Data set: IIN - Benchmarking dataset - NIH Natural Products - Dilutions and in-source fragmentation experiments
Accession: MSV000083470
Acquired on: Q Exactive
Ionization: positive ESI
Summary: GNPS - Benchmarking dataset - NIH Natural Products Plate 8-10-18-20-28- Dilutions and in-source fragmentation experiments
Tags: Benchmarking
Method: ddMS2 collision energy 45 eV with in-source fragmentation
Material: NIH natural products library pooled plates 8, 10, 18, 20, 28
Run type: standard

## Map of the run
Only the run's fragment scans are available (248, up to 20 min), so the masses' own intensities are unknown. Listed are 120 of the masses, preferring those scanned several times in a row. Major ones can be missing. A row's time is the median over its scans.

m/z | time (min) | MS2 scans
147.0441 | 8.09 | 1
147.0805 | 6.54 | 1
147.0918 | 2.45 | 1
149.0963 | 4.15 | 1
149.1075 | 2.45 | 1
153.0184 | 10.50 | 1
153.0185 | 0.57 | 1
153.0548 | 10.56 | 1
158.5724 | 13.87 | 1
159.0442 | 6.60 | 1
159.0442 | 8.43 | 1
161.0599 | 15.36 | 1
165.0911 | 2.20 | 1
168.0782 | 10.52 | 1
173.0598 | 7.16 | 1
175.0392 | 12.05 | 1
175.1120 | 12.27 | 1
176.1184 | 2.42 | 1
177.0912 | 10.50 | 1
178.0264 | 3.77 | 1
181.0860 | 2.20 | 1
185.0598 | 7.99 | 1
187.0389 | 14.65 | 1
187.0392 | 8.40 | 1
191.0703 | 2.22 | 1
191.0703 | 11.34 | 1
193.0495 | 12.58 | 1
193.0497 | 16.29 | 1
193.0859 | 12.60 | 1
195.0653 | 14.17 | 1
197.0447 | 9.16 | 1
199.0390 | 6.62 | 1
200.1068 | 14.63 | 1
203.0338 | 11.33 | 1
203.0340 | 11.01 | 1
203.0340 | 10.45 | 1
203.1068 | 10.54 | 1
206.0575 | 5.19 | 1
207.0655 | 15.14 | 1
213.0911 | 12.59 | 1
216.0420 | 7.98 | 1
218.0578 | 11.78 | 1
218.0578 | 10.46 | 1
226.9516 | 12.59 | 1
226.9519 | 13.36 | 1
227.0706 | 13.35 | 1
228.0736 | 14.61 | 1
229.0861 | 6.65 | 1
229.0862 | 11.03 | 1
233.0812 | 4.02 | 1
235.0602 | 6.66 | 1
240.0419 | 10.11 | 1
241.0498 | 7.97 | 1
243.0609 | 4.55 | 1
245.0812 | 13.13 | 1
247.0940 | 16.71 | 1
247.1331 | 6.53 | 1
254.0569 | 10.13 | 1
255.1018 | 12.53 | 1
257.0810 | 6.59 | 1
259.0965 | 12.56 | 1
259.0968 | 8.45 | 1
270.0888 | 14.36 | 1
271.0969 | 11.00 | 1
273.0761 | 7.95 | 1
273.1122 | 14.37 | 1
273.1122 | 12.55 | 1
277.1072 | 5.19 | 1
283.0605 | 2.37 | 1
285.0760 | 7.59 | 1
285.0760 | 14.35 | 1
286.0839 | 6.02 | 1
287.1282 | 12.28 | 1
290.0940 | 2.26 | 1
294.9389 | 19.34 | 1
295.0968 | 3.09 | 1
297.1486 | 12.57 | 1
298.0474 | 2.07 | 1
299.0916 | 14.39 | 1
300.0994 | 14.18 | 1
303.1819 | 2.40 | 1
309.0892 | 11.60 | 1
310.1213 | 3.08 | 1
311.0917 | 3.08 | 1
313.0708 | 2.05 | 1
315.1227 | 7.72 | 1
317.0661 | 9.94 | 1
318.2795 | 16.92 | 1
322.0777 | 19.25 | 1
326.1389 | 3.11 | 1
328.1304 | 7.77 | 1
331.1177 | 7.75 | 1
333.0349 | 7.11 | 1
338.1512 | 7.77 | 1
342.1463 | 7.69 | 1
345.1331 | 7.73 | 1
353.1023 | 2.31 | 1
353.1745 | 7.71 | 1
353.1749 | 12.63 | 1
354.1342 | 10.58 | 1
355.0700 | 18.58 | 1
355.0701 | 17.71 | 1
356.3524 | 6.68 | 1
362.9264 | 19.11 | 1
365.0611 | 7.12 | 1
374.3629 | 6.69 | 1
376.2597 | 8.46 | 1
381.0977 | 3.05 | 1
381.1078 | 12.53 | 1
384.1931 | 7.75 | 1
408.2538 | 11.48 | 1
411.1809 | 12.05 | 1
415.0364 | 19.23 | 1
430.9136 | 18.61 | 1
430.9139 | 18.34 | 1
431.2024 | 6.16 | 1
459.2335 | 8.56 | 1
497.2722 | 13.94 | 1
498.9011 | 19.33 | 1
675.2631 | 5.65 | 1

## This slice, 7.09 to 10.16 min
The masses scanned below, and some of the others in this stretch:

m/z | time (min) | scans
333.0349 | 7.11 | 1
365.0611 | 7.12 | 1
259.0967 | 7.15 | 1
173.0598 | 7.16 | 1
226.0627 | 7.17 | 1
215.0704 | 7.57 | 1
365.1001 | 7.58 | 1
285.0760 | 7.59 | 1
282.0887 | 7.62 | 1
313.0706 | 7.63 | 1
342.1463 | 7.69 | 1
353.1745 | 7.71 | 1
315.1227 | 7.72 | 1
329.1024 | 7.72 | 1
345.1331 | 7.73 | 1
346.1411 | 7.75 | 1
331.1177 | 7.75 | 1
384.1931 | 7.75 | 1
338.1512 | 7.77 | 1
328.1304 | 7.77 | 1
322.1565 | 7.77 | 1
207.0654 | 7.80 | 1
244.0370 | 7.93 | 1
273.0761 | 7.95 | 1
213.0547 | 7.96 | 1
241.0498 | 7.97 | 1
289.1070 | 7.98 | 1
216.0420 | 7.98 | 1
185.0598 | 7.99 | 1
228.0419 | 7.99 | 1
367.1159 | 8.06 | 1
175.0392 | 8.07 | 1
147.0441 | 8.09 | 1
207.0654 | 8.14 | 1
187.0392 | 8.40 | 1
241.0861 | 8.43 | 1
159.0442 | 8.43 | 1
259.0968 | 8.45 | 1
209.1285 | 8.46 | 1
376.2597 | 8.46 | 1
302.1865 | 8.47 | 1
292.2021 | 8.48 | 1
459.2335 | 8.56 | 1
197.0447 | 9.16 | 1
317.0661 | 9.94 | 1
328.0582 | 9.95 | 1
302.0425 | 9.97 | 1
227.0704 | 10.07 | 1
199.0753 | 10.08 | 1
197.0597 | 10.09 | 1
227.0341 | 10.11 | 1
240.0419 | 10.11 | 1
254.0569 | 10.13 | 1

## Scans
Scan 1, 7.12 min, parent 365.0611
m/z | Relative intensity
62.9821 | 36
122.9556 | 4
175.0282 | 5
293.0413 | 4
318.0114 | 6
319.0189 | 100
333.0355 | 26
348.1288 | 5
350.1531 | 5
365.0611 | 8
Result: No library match. No confident formula. Losses from the precursor: CH4O to 333.0355, C2H6O to 319.0189.

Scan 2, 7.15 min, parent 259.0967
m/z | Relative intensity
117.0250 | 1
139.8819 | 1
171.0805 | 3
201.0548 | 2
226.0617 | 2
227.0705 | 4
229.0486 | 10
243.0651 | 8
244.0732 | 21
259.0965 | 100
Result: [M+H]+ of C15H14O4; a weak lead is Xanthoxyletin, COc1c2c(cc3oc(=O)ccc13)OC(C)(C)C=C2 or something close to it. Likely class: Coumarins and derivatives.
Possible structures for C15H14O4 [M+H]+ (probability): Xanthoxyletin, COc1c2c(cc3oc(=O)ccc13)OC(C)(C)C=C2 24%; 5-Methoxyseselin, COc1cc2c(c3oc(=O)ccc13)C=CC(C)(C)O2 5%; none of these 71%

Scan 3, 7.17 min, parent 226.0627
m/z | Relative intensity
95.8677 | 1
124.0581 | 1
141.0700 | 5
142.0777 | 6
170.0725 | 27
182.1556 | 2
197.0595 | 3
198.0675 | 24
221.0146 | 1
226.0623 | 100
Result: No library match. Candidate ion formulas, none certain: C10H13NO3P+, score 0.11. Losses from the precursor: CO to 198.0675.

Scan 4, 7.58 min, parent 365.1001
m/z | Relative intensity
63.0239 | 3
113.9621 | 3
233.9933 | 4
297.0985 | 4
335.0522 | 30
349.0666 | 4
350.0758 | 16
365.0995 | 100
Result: [M+Na]+ of C19H18O6; a weak lead is 6-Demethoxytangeretin, COc1ccc(-c2cc(=O)c3c(OC)cc(OC)c(OC)c3o2)cc1 or something close to it. Likely class: Flavonoids.

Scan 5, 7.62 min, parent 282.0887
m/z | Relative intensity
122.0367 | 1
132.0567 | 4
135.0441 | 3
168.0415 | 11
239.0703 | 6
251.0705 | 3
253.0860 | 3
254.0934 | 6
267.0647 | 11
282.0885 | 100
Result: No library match. Candidate ion formulas, none certain: C13H17NO4P+, score 0.09. Losses from the precursor: CO to 254.0934.

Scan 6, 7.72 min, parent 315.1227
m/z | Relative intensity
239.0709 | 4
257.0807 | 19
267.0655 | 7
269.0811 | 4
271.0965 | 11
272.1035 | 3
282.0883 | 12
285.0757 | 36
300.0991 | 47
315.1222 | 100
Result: The ion is C18H19O5+.

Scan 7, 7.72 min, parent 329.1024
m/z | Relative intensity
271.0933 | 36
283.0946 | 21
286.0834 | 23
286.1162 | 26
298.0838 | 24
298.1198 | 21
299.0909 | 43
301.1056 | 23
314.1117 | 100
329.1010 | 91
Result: Ion formula probably C18H17O6+.

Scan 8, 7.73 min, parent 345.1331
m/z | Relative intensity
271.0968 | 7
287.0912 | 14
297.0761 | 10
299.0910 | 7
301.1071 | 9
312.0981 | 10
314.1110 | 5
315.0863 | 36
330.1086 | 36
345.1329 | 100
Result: Likely formula C19H20O6 ([M+H]+, ion C19H21O6+).
Possible structures for C19H20O6 [M+H]+ (probability): 2-(3,5-dimethoxyphenyl)-4,5,6-trimethoxy-1-benzofuran, COc1cc(OC)cc(-c2cc3c(OC)c(OC)c(OC)cc3o2)c1 19%; 4,6-dimethoxy-2-(3,4,5-trimethoxyphenyl)-1-benzofuran, COc1cc(OC)c2cc(-c3cc(OC)c(OC)c(OC)c3)oc2c1 11%; none of these 70%

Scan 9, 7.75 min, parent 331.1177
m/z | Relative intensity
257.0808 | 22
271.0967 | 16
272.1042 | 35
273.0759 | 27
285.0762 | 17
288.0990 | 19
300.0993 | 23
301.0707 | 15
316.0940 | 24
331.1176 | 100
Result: The ion is C18H19O6+.

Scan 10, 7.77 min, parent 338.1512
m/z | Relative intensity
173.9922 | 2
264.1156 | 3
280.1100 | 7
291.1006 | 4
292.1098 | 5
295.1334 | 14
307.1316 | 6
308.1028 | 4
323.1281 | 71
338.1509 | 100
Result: Level 4: C16H21FN3O4+.

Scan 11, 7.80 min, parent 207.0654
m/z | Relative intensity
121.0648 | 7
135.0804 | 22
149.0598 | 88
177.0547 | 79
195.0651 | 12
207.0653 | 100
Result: The ion is C11H11O4+.

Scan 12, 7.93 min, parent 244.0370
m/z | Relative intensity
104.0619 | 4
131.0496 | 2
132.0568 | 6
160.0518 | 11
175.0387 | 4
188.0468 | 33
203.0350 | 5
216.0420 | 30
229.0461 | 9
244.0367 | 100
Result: Likely calcium adduct ion: CaC8H11N3O2Na+.

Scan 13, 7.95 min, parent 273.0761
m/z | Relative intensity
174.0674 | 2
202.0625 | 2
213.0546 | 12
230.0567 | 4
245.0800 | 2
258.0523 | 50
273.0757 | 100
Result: [M+H]+ of C15H12O5; a weak lead is Griseoxanthone C, COc1cc(O)c2c(=O)c3c(C)cc(O)cc3oc2c1 or something close to it. Likely class: Benzopyrans.
Possible structures for C15H12O5 [M+H]+ (probability): Griseoxanthone C, COc1cc(O)c2c(=O)c3c(C)cc(O)cc3oc2c1 20%; Rubrofusarin, COc1cc(O)c2c(O)c3c(=O)cc(C)oc3cc2c1 4%; none of these 76%

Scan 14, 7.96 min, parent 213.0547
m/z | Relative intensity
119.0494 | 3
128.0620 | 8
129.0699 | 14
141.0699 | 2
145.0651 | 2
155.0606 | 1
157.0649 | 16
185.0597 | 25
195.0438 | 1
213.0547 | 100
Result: The ion is C13H9O3+.

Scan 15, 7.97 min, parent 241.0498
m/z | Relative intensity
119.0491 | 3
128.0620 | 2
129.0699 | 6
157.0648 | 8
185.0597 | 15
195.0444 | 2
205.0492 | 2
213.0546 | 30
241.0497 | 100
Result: The ion is C14H9O4+.

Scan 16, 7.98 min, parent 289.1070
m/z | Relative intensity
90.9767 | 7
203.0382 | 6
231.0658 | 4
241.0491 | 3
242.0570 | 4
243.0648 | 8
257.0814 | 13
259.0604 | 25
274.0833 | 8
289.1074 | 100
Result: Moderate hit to 5,10-dimethoxy-2,2-dimethylpyrano[3,2-g]chromen-8-one, COc1c2c(c(OC)c3oc(=O)ccc13)OC(C)(C)C=C2; C16H16O5 as [M+H]+. The formula is firmer than the structure. Class: Coumarins and derivatives.

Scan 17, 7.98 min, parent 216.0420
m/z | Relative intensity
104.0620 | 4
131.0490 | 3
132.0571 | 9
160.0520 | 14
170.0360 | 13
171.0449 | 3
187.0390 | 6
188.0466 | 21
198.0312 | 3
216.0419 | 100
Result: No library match. Candidate ion formulas, none certain: C8H11NO4P+, score 0.84. The first would be C8H10NO4P as [M+H]+. If C8H11NO4P+: assigned ions: 198.0312 C8H9NO3P+, 188.0466 C7H11NO3P+. Losses from the precursor: H2O to 198.0312, CO to 188.0466, CH2O2 to 170.0360.

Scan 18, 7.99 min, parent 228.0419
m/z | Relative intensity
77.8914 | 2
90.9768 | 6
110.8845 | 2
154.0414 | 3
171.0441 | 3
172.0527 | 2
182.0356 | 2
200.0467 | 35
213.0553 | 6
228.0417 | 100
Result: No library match. Candidate ion formulas, none certain: C9H11NO4P+, score 0.72. The first would be C9H10NO4P as [M+H]+. Losses from the precursor: CO to 200.0467.

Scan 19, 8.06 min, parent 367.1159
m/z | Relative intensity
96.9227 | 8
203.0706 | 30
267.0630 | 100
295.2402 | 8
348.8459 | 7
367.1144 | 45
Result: Likely formula C19H20O6 ([M+Na]+, ion C19H20NaO6+). This scan alone may not settle the call.
Possible structures for C19H20O6 [M+Na]+ (probability): Lasepitin, CC=C(C)C(=O)OC1c2c(ccc3ccc(=O)oc23)OC(C)(C)C1O 16%; Isolaserpitin, CC=C(C)C(=O)OC1C(O)c2c(ccc3ccc(=O)oc23)OC1(C)C 3%; none of these 81%

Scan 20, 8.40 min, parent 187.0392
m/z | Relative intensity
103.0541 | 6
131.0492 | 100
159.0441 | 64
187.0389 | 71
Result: Assigned product ions: 159.0441 C10H7O2+, 131.0492 C9H7O+, 103.0541 C8H7+. The ion is C11H7O3+. Likely class: Coumarins and derivatives.

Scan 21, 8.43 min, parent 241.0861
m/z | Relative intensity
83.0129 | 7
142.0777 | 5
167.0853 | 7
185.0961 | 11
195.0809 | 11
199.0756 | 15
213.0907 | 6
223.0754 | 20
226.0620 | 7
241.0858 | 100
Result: The ion is C15H13O3+.

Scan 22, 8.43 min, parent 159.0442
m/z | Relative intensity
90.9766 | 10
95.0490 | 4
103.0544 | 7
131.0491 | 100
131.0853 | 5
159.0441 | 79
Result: The ion is C10H7O2+. Possibly formed in the source.

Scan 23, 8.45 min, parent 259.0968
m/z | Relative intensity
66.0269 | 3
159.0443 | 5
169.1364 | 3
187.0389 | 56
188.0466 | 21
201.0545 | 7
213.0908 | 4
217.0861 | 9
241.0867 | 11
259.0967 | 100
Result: Peaks explained: 241.0867 C15H13O3+, 201.0545 C12H9O3+, 187.0389 C11H7O3+. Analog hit: Lapachol | CC(C)=CCC1=C(O)C(=O)c2ccccc2C1=O | [M+H]+ | delta +15.9949 | +O. (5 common, 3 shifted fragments) So [M+H]+ of C15H14O4. Likely change: an extra oxygen (hydroxylated or oxidized form). The formula is firmer than the structure.

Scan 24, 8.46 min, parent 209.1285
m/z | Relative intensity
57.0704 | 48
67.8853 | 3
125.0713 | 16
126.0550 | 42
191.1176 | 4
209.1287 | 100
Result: Fragment formulas: 191.1176 C11H15N2O+, 126.0550 C6H8NO2+, 125.0713 C6H9N2O+, 57.0704 C4H9+. The ion is C11H17N2O2+.

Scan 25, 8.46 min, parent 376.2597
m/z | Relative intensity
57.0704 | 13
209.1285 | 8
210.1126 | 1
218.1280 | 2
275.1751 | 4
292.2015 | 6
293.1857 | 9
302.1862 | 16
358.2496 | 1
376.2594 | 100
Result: Likely CC(C)(C)C(=O)Nc1cc(NC(=O)C(C)(C)C)cc(NC(=O)C(C)(C)C)c1 (C21H33N3O3, [M+H]+). Likely class: Benzene and substituted derivatives.
Possible structures for C21H33N3O3 [M+H]+ (probability): CC(C)(C)C(=O)Nc1cc(NC(=O)C(C)(C)C)cc(NC(=O)C(C)(C)C)c1 75%; none of these 25%

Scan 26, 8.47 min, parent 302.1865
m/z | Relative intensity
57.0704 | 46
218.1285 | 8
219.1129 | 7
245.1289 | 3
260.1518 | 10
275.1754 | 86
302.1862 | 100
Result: The ion is C17H24N3O2+.

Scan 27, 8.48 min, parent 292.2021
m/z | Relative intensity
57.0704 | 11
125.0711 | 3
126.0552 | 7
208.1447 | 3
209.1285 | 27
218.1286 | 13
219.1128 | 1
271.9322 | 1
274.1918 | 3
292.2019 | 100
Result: The ion is C16H26N3O2+. Likely class: Organonitrogen compounds.

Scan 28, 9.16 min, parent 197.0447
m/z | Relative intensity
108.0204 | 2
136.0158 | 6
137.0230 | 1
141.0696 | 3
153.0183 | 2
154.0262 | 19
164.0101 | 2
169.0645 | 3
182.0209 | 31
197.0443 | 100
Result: The ion is C9H9O5+.

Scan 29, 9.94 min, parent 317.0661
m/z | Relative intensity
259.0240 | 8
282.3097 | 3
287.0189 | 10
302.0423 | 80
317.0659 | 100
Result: The ion is C16H13O7+.

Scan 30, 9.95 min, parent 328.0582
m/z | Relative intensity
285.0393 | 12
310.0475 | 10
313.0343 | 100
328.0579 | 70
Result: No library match. Candidate ion formulas, none certain: C13H15NO7P+, score 0.88; C18H11NNaO4+, score 0.09. The first would be C13H14NO7P as [M+H]+.

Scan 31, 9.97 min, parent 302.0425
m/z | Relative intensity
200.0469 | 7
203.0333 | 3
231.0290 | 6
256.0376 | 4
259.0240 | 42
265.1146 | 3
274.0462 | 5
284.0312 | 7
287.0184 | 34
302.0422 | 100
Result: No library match. Candidate ion formulas, none certain: C11H13NO7P+, score 0.62; C16H9NNaO4+, score 0.29. The first would be C11H12NO7P as [M+H]+. Losses from the precursor: H2O to 284.0312.

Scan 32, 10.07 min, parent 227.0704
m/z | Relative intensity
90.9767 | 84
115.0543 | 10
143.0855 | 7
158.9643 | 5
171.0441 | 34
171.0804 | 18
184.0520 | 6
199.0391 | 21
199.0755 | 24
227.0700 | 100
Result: The ion is C14H11O3+.
Possible structures (probability): 8-(2-hydroxypropan-2-yl)furo[2,3-h]chromen-2-one, CC(C)(O)c1cc2c(ccc3ccc(=O)oc32)o1 as [M+H-H2O]+ 4%; 9-prop-2-enylfuro[3,2-g]chromen-7-one, C=CCc1c2occc2cc2ccc(=O)oc12 as [M+H]+ 4%; Oroselone, C=C(C)c1cc2c(ccc3ccc(=O)oc32)o1 as [M+H]+ 3%; none of these 89%

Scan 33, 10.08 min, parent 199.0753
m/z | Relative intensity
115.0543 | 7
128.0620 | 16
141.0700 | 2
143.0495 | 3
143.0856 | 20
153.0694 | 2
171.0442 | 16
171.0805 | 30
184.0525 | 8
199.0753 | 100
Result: The ion is C13H11O2+.

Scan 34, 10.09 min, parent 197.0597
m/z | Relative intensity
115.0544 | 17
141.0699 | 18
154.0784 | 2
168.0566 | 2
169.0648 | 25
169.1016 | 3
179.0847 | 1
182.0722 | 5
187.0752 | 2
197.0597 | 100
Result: The ion is C13H9O2+.

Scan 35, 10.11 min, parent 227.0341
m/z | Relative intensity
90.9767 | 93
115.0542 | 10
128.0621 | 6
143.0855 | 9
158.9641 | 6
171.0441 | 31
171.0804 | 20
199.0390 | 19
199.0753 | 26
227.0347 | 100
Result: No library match. No confident formula. Losses from the precursor: CO to 199.0390.

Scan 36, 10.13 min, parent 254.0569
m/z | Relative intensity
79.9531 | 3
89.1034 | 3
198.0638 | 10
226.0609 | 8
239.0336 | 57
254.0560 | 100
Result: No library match. Candidate ion formulas, none certain: C11H13NO4P+, score 0.12. Losses from the precursor: CO to 226.0609.

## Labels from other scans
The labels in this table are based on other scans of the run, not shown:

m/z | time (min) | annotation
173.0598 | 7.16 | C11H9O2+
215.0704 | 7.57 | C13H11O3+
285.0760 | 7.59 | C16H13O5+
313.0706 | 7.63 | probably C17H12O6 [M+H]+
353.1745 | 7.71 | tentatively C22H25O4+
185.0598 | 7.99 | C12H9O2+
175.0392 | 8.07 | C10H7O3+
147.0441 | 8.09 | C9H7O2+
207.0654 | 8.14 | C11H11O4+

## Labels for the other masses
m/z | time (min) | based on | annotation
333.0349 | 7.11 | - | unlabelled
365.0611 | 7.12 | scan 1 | unlabelled
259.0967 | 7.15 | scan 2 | tentatively Xanthoxyletin or an isomer, C15H14O4 [M+H]+
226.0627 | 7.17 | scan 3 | unlabelled
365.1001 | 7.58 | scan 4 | tentatively 6-Demethoxytangeretin or an isomer, C19H18O6 [M+Na]+
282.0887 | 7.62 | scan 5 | unlabelled
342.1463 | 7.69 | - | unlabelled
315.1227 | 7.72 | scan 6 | C18H19O5+
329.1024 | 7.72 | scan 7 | tentatively C18H17O6+
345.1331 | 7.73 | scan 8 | probably C19H20O6 [M+H]+
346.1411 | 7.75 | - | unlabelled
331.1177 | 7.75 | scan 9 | C18H19O6+
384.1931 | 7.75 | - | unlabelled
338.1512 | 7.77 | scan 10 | C16H21FN3O4+
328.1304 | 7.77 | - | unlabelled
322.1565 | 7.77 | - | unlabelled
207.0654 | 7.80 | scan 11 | C11H11O4+
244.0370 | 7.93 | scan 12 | probably a calcium adduct ion
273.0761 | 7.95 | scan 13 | tentatively Griseoxanthone C or an isomer, C15H12O5 [M+H]+
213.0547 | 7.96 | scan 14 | C13H9O3+
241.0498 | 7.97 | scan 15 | C14H9O4+
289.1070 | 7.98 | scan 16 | tentatively 5,10-dimethoxy-2,2-dimethylpyrano[3,2-g]chromen-8-one or an isomer, C16H16O5 [M+H]+
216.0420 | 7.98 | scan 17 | unlabelled
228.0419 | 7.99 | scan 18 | unlabelled
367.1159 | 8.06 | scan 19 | probably C19H20O6 [M+Na]+
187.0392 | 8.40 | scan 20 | C11H7O3+
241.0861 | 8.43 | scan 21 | C15H13O3+
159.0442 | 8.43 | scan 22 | C10H7O2+
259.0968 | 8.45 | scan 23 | probably C15H14O4 [M+H]+
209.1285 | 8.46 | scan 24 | C11H17N2O2+
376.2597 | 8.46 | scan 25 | likely CC(C)(C)C(=O)Nc1cc(NC(=O)C(C)(C)C)cc(NC(=O)C(C)(C)C)c1, C21H33N3O3 [M+H]+, usually a lab contaminant
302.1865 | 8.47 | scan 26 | C17H24N3O2+
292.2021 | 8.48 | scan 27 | C16H26N3O2+
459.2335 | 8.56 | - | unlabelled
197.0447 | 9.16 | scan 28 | C9H9O5+
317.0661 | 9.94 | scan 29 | C16H13O7+
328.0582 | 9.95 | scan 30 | unlabelled
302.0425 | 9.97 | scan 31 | unlabelled
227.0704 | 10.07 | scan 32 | C14H11O3+
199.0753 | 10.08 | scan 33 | C13H11O2+
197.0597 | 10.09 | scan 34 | C13H9O2+
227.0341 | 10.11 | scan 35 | unlabelled
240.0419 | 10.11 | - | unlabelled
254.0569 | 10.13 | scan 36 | unlabelled